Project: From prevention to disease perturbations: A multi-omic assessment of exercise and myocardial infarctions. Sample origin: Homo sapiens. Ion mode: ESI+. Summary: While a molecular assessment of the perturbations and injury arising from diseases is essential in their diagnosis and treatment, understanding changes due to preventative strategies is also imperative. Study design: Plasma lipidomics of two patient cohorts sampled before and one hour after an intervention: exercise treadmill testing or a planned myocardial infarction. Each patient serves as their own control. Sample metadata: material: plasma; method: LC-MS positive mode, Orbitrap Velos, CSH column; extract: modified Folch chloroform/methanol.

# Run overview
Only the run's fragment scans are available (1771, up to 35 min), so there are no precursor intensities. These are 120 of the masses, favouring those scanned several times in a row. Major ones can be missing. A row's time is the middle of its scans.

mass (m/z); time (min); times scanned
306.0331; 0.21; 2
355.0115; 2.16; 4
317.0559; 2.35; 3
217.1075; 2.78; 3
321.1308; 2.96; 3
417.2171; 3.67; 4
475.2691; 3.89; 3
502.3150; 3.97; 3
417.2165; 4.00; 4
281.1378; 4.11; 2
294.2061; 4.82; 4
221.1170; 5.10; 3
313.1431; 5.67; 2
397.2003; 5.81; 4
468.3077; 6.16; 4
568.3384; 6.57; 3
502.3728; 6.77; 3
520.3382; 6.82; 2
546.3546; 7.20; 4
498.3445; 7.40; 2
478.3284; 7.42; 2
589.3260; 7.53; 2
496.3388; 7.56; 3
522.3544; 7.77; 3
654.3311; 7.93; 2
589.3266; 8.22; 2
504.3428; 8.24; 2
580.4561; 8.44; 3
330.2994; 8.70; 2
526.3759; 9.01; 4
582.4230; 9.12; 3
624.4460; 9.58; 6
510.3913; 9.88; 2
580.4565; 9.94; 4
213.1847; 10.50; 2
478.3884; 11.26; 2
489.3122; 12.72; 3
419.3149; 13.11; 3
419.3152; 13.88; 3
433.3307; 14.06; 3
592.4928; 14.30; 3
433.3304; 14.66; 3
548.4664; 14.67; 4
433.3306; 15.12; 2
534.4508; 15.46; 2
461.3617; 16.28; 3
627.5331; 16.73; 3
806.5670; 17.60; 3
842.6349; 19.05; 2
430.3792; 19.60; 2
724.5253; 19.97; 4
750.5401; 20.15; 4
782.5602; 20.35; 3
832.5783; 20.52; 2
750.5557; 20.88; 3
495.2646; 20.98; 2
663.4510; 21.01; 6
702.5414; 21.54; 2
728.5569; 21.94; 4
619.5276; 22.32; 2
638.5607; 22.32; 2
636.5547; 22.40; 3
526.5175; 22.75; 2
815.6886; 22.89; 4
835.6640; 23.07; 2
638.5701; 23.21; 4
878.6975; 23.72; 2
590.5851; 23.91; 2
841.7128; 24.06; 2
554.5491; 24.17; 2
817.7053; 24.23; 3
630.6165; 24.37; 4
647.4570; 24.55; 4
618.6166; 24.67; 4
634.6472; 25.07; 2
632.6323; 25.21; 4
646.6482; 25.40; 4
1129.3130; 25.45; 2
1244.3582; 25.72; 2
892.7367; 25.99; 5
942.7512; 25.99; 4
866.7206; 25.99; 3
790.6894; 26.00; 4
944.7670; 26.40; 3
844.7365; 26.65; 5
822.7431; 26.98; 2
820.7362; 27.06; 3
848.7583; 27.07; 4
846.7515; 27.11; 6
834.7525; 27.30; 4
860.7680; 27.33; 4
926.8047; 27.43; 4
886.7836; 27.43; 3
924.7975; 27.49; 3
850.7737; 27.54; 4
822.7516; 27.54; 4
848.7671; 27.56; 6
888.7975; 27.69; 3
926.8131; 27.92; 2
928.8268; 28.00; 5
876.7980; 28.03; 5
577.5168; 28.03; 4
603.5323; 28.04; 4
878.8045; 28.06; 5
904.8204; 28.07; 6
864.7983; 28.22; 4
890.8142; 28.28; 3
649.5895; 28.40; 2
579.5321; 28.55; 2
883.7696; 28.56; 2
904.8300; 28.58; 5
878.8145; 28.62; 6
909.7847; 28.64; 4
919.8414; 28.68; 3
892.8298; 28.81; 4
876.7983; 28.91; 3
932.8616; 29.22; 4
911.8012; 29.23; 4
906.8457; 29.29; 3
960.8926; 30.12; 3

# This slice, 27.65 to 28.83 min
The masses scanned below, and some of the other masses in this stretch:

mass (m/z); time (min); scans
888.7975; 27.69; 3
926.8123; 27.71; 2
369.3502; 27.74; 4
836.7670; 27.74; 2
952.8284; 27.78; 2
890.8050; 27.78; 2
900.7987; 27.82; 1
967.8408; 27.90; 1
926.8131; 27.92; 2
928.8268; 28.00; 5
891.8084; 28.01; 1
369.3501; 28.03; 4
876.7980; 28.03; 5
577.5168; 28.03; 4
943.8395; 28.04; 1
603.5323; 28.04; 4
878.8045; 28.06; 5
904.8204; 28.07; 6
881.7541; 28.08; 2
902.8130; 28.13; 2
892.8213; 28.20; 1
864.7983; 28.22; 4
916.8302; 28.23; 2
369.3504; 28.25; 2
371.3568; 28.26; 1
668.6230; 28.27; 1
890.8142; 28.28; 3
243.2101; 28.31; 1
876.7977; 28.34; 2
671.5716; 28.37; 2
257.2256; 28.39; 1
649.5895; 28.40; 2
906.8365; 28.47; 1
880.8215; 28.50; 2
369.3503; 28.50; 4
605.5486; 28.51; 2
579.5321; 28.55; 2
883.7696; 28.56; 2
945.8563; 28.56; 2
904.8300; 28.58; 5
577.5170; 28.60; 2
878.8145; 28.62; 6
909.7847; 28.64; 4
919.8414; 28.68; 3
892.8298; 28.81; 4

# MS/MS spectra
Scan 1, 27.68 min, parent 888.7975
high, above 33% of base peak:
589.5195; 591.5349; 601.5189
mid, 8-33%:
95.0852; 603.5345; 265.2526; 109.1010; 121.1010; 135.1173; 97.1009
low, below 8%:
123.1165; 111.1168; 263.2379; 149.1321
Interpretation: Level 3: TG 53:3 | C56H102O6 | [M+NH4]+.
Annotated peaks:
95.0852 C7H11+
97.1009 C7H13+
109.1010 C8H13+
111.1168 C8H15+
121.1010 C9H13+
123.1165 C9H15+
135.1173 C10H15+
149.1321 C11H17+
265.2526 C18H33O+
589.5195 C38H69O4+
591.5349 C38H71O4+
601.5189 C39H69O4+
603.5345 C39H71O4+

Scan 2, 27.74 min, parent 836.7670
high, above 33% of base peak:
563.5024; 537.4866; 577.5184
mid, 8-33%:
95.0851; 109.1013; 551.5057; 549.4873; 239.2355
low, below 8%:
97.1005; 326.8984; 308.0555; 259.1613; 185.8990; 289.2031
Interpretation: Level 3: TG 49:1 | C52H98O6 | [M+NH4]+.
Annotated peaks:
95.0851 C7H11+
97.1005 C7H13+
109.1013 C8H13+
537.4866 C34H65O4+
549.4873 C35H65O4+
563.5024 C36H67O4+
577.5184 C37H69O4+

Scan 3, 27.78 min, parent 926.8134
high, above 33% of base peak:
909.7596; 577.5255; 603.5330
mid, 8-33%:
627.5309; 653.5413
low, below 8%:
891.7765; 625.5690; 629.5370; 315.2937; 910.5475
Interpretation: triacylglycerol; TG 56:5; C59H104O6; [M+NH4]+.
Annotated peaks:
603.5330 C39H71O4+
891.7765 C59H103O5+

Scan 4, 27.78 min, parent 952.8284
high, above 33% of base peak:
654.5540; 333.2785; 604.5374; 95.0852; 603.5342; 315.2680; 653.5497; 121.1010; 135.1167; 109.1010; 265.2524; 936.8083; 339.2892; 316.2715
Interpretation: Lipid: TG 58:6 (C61H106O6, [M+NH4]+).
Annotated peaks:
95.0852 C7H11+
109.1010 C8H13+
121.1010 C9H13+
135.1167 C10H15+
265.2524 C18H33O+
315.2680 C22H35O+
333.2785 C22H37O2+
339.2892 C21H39O3+
603.5342 C39H71O4+
653.5497 C43H73O4+

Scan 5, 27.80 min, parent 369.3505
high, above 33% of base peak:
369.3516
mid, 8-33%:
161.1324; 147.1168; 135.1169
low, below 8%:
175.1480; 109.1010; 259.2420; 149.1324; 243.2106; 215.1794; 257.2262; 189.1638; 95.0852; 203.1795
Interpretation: Composition C27H45+; not identified further. Likely class: Steroids and steroid derivatives.
Annotated peaks:
95.0852 C7H11+
109.1010 C8H13+
135.1169 C10H15+
147.1168 C11H15+
149.1324 C11H17+
161.1324 C12H17+
175.1480 C13H19+
189.1638 C14H21+
203.1795 C15H23+
215.1794 C16H23+
243.2106 C18H27+
257.2262 C19H29+
259.2420 C19H31+
369.3516 precursor

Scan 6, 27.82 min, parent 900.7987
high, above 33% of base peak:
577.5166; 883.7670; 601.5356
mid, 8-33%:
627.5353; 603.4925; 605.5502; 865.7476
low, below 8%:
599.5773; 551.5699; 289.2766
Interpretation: C57H106NO6+; most likely C57H102O6 as [M+NH4]+. No structure assigned.
Annotated peaks:
577.5166 C37H69O4+
599.5773 C41H75O2+
605.5502 C39H73O4+
627.5353 C41H71O4+

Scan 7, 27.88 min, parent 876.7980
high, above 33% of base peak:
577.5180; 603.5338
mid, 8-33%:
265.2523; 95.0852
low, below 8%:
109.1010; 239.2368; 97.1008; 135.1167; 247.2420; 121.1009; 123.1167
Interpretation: Lipid: TG 52:2 (C55H102O6, [M+NH4]+).
Annotated peaks:
95.0852 C7H11+
97.1008 C7H13+
109.1010 C8H13+
121.1009 C9H13+
135.1167 C10H15+
239.2368 C16H31O+
247.2420 C18H31+
265.2523 C18H33O+
577.5180 C37H69O4+
603.5338 C39H71O4+

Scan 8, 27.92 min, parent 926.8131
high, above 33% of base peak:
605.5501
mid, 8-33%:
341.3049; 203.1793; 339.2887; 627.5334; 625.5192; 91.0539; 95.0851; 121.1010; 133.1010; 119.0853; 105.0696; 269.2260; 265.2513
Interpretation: [M+NH4]+ of TG 56:5, C59H104O6 (rule-based lipid annotation).
Annotated peaks:
91.0539 C7H7+
95.0851 C7H11+
105.0696 C8H9+
119.0853 C9H11+
121.1010 C9H13+
133.1010 C10H13+
203.1793 C15H23+
269.2260 C20H29+
339.2887 C21H39O3+
341.3049 C21H41O3+
605.5501 C39H73O4+
625.5192 C41H69O4+
627.5334 C41H71O4+

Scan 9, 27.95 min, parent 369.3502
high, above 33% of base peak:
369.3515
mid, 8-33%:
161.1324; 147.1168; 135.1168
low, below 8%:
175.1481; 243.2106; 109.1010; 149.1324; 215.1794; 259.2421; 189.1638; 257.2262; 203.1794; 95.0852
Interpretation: Composition C27H45+; not identified further.
Annotated peaks:
95.0852 C7H11+
109.1010 C8H13+
135.1168 C10H15+
147.1168 C11H15+
149.1324 C11H17+
161.1324 C12H17+
175.1481 C13H19+
189.1638 C14H21+
203.1794 C15H23+
215.1794 C16H23+
243.2106 C18H27+
257.2262 C19H29+
259.2421 C19H31+
369.3515 precursor

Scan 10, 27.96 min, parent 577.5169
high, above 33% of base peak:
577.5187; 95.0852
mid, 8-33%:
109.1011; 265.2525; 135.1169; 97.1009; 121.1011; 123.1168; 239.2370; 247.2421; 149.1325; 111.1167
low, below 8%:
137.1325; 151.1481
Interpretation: Composition C37H69O4+; not identified further.
Annotated peaks:
95.0852 C7H11+
97.1009 C7H13+
109.1011 C8H13+
111.1167 C8H15+
121.1011 C9H13+
123.1168 C9H15+
135.1169 C10H15+
137.1325 C10H17+
149.1325 C11H17+
151.1481 C11H19+
239.2370 C16H31O+
247.2421 C18H31+
265.2525 C18H33O+
577.5187 precursor

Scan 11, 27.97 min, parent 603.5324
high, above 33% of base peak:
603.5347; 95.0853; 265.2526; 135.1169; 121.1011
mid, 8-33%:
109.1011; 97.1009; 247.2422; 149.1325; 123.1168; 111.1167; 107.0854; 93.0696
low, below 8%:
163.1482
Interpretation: Composition C39H71O4+; not identified further.
Annotated peaks:
93.0696 C7H9+
95.0853 C7H11+
97.1009 C7H13+
107.0854 C8H11+
109.1011 C8H13+
111.1167 C8H15+
121.1011 C9H13+
123.1168 C9H15+
135.1169 C10H15+
149.1325 C11H17+
163.1482 C12H19+
247.2422 C18H31+
265.2526 C18H33O+
603.5347 precursor

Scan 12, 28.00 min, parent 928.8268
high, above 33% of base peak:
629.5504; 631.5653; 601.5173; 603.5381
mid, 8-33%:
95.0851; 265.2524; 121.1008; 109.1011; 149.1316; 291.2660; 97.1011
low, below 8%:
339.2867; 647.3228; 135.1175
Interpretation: Level 3: TG 56:4 | C59H106O6 | [M+NH4]+.
Annotated peaks:
95.0851 C7H11+
97.1011 C7H13+
109.1011 C8H13+
121.1008 C9H13+
135.1175 C10H15+
149.1316 C11H17+
265.2524 C18H33O+
601.5173 C39H69O4+
629.5504 C41H73O4+
631.5653 C41H75O4+

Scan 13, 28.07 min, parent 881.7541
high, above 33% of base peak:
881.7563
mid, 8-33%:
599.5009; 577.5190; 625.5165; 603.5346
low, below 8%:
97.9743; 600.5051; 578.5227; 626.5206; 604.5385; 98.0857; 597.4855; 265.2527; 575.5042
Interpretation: Comes out with scan 7, and together they fit one molecule, C55H102O6, as [M+NH4]+ there and [M+Na]+ here. So this ion is probably C55H102NaO6+.
Annotated peaks:
265.2527 C18H33O+
575.5042 C37H67O4+
577.5190 C37H69O4+
597.4855 C37H66NaO4+
603.5346 C39H71O4+
625.5165 C39H70NaO4+
881.7563 precursor

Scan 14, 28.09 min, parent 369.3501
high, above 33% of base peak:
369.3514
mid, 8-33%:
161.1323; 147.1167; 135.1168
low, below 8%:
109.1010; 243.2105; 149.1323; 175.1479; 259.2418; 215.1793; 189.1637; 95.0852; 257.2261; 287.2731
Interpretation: Composition C27H45+; not identified further.
Annotated peaks:
95.0852 C7H11+
109.1010 C8H13+
135.1168 C10H15+
147.1167 C11H15+
149.1323 C11H17+
161.1323 C12H17+
175.1479 C13H19+
189.1637 C14H21+
215.1793 C16H23+
243.2105 C18H27+
257.2261 C19H29+
259.2418 C19H31+
287.2731 C21H35+
369.3514 precursor

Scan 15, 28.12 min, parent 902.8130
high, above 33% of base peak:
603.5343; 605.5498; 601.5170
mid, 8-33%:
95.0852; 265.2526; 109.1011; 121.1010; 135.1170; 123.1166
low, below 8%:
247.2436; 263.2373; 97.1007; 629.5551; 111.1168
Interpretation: [M+NH4]+ of TG 54:3, C57H104O6 (rule-based lipid annotation). Sum composition; the individual chains are not resolved.
Annotated peaks:
95.0852 C7H11+
97.1007 C7H13+
109.1011 C8H13+
111.1168 C8H15+
121.1010 C9H13+
123.1166 C9H15+
135.1170 C10H15+
263.2373 C18H31O+
265.2526 C18H33O+
601.5170 C39H69O4+
603.5343 C39H71O4+
605.5498 C39H73O4+

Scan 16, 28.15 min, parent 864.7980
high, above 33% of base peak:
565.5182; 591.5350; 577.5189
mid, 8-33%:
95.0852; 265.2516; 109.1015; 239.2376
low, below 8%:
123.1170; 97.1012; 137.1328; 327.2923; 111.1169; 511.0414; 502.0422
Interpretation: Lipid: TG 51:1 (C54H102O6, [M+NH4]+).
Annotated peaks:
95.0852 C7H11+
97.1012 C7H13+
109.1015 C8H13+
111.1169 C8H15+
123.1170 C9H15+
137.1328 C10H17+
239.2376 C16H31O+
265.2516 C18H33O+
565.5182 C36H69O4+
577.5189 C37H69O4+
591.5350 C38H71O4+

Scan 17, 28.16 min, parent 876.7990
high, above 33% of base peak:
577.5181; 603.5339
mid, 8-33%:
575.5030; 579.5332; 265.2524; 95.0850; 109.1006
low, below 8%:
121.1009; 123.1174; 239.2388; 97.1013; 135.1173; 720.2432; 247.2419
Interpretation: Lipid: TG 52:2 (C55H102O6, [M+NH4]+). Sum composition; the individual chains are not resolved.
Annotated peaks:
95.0850 C7H11+
97.1013 C7H13+
109.1006 C8H13+
121.1009 C9H13+
123.1174 C9H15+
135.1173 C10H15+
247.2419 C18H31+
265.2524 C18H33O+
575.5030 C37H67O4+
577.5181 C37H69O4+
579.5332 C37H71O4+
603.5339 C39H71O4+

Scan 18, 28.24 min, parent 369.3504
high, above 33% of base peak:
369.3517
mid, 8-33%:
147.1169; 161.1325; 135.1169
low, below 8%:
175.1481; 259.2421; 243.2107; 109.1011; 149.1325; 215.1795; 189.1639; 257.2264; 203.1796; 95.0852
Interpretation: Composition C27H45+; not identified further. Likely class: Steroids and steroid derivatives.
Annotated peaks:
95.0852 C7H11+
109.1011 C8H13+
135.1169 C10H15+
147.1169 C11H15+
149.1325 C11H17+
161.1325 C12H17+
175.1481 C13H19+
189.1639 C14H21+
203.1796 C15H23+
215.1795 C16H23+
243.2107 C18H27+
257.2264 C19H29+
259.2421 C19H31+
369.3517 precursor

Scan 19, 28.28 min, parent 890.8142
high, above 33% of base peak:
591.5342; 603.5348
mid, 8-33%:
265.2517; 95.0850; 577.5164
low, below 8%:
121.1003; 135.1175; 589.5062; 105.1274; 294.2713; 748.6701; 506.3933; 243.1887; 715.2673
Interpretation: [M+NH4]+ of TG 53:2, C56H104O6 (rule-based lipid annotation).
Annotated peaks:
95.0850 C7H11+
121.1003 C9H13+
135.1175 C10H15+
265.2517 C18H33O+
577.5164 C37H69O4+
591.5342 C38H71O4+
603.5348 C39H71O4+

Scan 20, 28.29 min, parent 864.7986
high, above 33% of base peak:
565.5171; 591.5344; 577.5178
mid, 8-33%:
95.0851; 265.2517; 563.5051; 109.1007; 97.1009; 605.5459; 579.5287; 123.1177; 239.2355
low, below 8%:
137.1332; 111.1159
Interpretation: Lipid: TG 51:1 (C54H102O6, [M+NH4]+).
Annotated peaks:
95.0851 C7H11+
97.1009 C7H13+
109.1007 C8H13+
111.1159 C8H15+
123.1177 C9H15+
137.1332 C10H17+
265.2517 C18H33O+
563.5051 C36H67O4+
565.5171 C36H69O4+
577.5178 C37H69O4+
591.5344 C38H71O4+

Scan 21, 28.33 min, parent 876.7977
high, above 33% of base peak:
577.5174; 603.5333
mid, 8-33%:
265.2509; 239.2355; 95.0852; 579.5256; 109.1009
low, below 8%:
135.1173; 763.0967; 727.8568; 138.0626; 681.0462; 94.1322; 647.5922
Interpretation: Level 3: TG 52:2 | C55H102O6 | [M+NH4]+.
Annotated peaks:
95.0852 C7H11+
109.1009 C8H13+
135.1173 C10H15+
577.5174 C37H69O4+
603.5333 C39H71O4+

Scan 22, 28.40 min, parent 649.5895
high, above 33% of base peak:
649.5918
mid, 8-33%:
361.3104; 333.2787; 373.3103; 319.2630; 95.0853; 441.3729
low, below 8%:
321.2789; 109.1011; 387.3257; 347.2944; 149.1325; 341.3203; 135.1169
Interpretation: Tentative composition C45H77O2+.
Annotated peaks:
95.0853 C7H11+
109.1011 C8H13+
135.1169 C10H15+
149.1325 C11H17+
319.2630 C21H35O2+
321.2789 C21H37O2+
333.2787 C22H37O2+
341.3203 C25H41+
347.2944 C23H39O2+
361.3104 C24H41O2+
373.3103 C25H41O2+
387.3257 C26H43O2+
441.3729 C30H49O2+
649.5918 precursor

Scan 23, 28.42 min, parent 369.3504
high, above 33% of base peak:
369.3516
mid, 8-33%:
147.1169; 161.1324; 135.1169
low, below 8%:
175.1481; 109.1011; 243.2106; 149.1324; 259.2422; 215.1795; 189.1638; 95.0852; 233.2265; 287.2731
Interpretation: Composition C27H45+; not identified further. Likely class: Steroids and steroid derivatives.
Annotated peaks:
95.0852 C7H11+
109.1011 C8H13+
135.1169 C10H15+
147.1169 C11H15+
149.1324 C11H17+
161.1324 C12H17+
175.1481 C13H19+
189.1638 C14H21+
215.1795 C16H23+
233.2265 C17H29+
243.2106 C18H27+
259.2422 C19H31+
287.2731 C21H35+
369.3516 precursor

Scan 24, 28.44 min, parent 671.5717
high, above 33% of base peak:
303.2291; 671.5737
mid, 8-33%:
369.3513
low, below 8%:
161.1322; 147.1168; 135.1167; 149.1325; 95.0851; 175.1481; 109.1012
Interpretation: A weak lead: CE 18:2, C45H76O2, [M+Na]+.
Annotated peaks:
135.1167 C10H15+
147.1168 C11H15+
161.1322 C12H17+
303.2291 C18H32NaO2+
369.3513 C27H45+
671.5737 precursor

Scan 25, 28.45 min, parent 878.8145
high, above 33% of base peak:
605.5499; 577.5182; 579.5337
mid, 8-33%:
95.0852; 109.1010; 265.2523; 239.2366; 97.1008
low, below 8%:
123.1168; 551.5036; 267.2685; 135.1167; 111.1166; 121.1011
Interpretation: Level 3: TG 52:1 | C55H104O6 | [M+NH4]+.
Annotated peaks:
95.0852 C7H11+
97.1008 C7H13+
109.1010 C8H13+
111.1166 C8H15+
121.1011 C9H13+
123.1168 C9H15+
135.1167 C10H15+
239.2366 C16H31O+
265.2523 C18H33O+
267.2685 C18H35O+
551.5036 C35H67O4+
577.5182 C37H69O4+
579.5337 C37H71O4+
605.5499 C39H73O4+

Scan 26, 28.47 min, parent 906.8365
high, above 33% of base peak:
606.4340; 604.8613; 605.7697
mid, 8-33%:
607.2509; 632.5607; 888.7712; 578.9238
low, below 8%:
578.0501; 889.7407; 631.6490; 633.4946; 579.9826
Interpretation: Tentative composition C57H110NO6+. What was isolated is the M+2 isotope of that ion.

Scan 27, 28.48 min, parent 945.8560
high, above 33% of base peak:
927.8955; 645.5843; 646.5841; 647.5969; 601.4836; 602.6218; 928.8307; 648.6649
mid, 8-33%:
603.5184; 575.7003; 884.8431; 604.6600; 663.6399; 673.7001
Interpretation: Tentative composition C59H113N2O6+. This ion alone may not settle the call.
Annotated peaks:
602.6218 C41H80NO+
647.5969 C42H79O4+
648.6649 C43H86NO2+
663.6399 C42H83N2O3+
884.8431 C58H110NO4+
928.8307 C59H110NO6+

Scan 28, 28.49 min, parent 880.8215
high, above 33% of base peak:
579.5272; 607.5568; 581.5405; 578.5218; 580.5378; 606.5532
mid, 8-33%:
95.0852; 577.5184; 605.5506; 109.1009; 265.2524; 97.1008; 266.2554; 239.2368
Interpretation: Composition C55H108NO6+; not identified further. What was isolated is the M+2 isotope of that ion.

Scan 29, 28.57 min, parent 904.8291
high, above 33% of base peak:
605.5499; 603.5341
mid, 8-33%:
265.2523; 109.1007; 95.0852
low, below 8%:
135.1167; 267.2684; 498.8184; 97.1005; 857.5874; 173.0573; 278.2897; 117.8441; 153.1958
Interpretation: triacylglycerol; TG 54:2; C57H106O6; [M+NH4]+.
Annotated peaks:
95.0852 C7H11+
97.1005 C7H13+
109.1007 C8H13+
135.1167 C10H15+
265.2523 C18H33O+
267.2684 C18H35O+
603.5341 C39H71O4+
605.5499 C39H73O4+

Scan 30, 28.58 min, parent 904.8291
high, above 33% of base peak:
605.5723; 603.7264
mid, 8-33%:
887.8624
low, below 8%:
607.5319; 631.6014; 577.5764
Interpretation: Tentative composition C57H110NO6+.
Annotated peaks:
631.6014 C42H79O3+

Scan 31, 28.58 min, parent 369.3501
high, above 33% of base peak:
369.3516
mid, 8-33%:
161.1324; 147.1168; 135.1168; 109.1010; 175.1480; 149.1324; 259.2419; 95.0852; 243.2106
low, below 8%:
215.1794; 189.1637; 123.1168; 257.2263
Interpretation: Composition C27H45+; not identified further. Likely class: Steroids and steroid derivatives.
Annotated peaks:
95.0852 C7H11+
109.1010 C8H13+
123.1168 C9H15+
135.1168 C10H15+
147.1168 C11H15+
149.1324 C11H17+
161.1324 C12H17+
175.1480 C13H19+
189.1637 C14H21+
215.1794 C16H23+
243.2106 C18H27+
257.2263 C19H29+
259.2419 C19H31+
369.3516 precursor

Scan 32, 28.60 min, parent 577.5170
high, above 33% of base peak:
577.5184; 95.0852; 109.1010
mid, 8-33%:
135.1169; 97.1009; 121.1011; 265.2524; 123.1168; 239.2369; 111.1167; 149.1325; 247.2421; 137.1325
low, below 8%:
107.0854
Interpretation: Composition C37H69O4+; not identified further.
Annotated peaks:
95.0852 C7H11+
97.1009 C7H13+
107.0854 C8H11+
109.1010 C8H13+
111.1167 C8H15+
121.1011 C9H13+
123.1168 C9H15+
135.1169 C10H15+
137.1325 C10H17+
149.1325 C11H17+
239.2369 C16H31O+
247.2421 C18H31+
265.2524 C18H33O+
577.5184 precursor

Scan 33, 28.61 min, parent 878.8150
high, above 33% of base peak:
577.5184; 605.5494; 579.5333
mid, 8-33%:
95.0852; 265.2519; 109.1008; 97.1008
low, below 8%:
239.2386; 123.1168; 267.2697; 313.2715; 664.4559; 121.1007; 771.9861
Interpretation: Level 3: TG 52:1 | C55H104O6 | [M+NH4]+.
Annotated peaks:
95.0852 C7H11+
97.1008 C7H13+
109.1008 C8H13+
121.1007 C9H13+
123.1168 C9H15+
265.2519 C18H33O+
577.5184 C37H69O4+
579.5333 C37H71O4+
605.5494 C39H73O4+

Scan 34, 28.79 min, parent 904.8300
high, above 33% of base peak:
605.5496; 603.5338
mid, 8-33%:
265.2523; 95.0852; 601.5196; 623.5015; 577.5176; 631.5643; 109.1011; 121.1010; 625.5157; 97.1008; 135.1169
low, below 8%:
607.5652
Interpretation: Lipid: TG 54:2 (C57H106O6, [M+NH4]+).
Annotated peaks:
95.0852 C7H11+
97.1008 C7H13+
109.1011 C8H13+
121.1010 C9H13+
135.1169 C10H15+
265.2523 C18H33O+
577.5176 C37H69O4+
603.5338 C39H71O4+
605.5496 C39H73O4+
607.5652 C39H75O4+
631.5643 C41H75O4+

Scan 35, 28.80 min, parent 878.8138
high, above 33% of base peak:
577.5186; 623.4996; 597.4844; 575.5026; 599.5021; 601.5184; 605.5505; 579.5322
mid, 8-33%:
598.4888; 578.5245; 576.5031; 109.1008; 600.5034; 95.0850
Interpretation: Level 3: TG 52:1 | C55H104O6 | [M+NH4]+.
Annotated peaks:
95.0850 C7H11+
109.1008 C8H13+
577.5186 C37H69O4+
579.5322 C37H71O4+
605.5505 C39H73O4+

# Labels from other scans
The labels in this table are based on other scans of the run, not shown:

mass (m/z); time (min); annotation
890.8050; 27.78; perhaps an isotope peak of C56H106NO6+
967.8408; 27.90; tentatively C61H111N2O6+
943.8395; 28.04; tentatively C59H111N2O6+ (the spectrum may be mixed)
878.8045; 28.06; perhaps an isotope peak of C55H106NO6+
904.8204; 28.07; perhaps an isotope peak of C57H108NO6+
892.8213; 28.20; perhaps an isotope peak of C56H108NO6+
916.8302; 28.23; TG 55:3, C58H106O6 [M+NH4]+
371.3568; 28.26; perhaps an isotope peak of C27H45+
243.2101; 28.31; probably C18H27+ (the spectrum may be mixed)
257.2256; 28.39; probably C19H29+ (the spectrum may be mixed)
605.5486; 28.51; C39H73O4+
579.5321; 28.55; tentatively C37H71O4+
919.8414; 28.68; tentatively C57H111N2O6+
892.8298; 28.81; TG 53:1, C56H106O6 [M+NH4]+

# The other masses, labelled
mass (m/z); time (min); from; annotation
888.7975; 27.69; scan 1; TG 53:3, C56H102O6 [M+NH4]+
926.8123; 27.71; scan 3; TG 56:5, C59H104O6 [M+NH4]+
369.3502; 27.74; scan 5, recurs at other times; C27H45+ (perhaps background, or a peak's tail)
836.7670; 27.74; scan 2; TG 49:1, C52H98O6 [M+NH4]+
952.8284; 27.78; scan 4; TG 58:6, C61H106O6 [M+NH4]+
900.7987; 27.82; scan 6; probably C57H102O6 [M+NH4]+
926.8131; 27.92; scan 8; TG 56:5, C59H104O6 [M+NH4]+
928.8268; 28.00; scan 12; TG 56:4, C59H106O6 [M+NH4]+
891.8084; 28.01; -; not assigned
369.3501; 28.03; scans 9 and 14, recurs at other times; C27H45+ (perhaps background, or a peak's tail)
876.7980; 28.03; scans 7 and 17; TG 52:2, C55H102O6 [M+NH4]+
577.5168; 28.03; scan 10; C37H69O4+
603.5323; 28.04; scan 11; C39H71O4+
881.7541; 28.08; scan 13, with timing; probably [M+Na]+ of the molecule that gives 876.7980 (TG 52:2)
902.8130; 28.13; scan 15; TG 54:3, C57H104O6 [M+NH4]+
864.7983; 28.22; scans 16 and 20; TG 51:1, C54H102O6 [M+NH4]+
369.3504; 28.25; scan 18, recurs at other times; C27H45+ (perhaps background, or a peak's tail)
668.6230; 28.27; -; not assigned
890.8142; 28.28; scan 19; TG 53:2, C56H104O6 [M+NH4]+
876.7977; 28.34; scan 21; TG 52:2, C55H102O6 [M+NH4]+
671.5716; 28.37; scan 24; tentatively CE 18:2, C45H76O2 [M+Na]+
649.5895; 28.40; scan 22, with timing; probably [M+H]+ of the molecule that gives 671.5716 (tentatively CE 18:2)
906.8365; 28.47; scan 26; perhaps an isotope peak of C57H110NO6+
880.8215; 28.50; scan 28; perhaps an isotope peak of C55H108NO6+
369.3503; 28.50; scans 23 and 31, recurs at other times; C27H45+ (perhaps background, or a peak's tail)
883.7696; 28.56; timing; probably [M+Na]+ of the molecule that gives 878.8145 (TG 52:1)
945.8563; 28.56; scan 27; tentatively C59H113N2O6+
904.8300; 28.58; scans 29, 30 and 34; TG 54:2, C57H106O6 [M+NH4]+
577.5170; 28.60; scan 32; C37H69O4+
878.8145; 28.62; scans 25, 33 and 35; TG 52:1, C55H104O6 [M+NH4]+
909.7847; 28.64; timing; probably [M+Na]+ of the molecule that gives 904.8300 (TG 54:2)

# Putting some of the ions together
- At 28.03 min, 2 masses probably come from one molecule, TG 52:2 (C55H102O6): 876.7980 [M+NH4]+ and 881.7541 [M+Na]+.
- At 28.37 min, 2 masses probably come from one molecule, tentatively CE 18:2 (C45H76O2): 671.5716 [M+Na]+ and 649.5895 [M+H]+.
- At 28.58 min, 2 masses probably come from one molecule, TG 54:2 (C57H106O6): 904.8300 [M+NH4]+ and 909.7847 [M+Na]+.
- At 28.62 min, 2 masses probably come from one molecule, TG 52:1 (C55H104O6): 878.8145 [M+NH4]+ and 883.7696 [M+Na]+.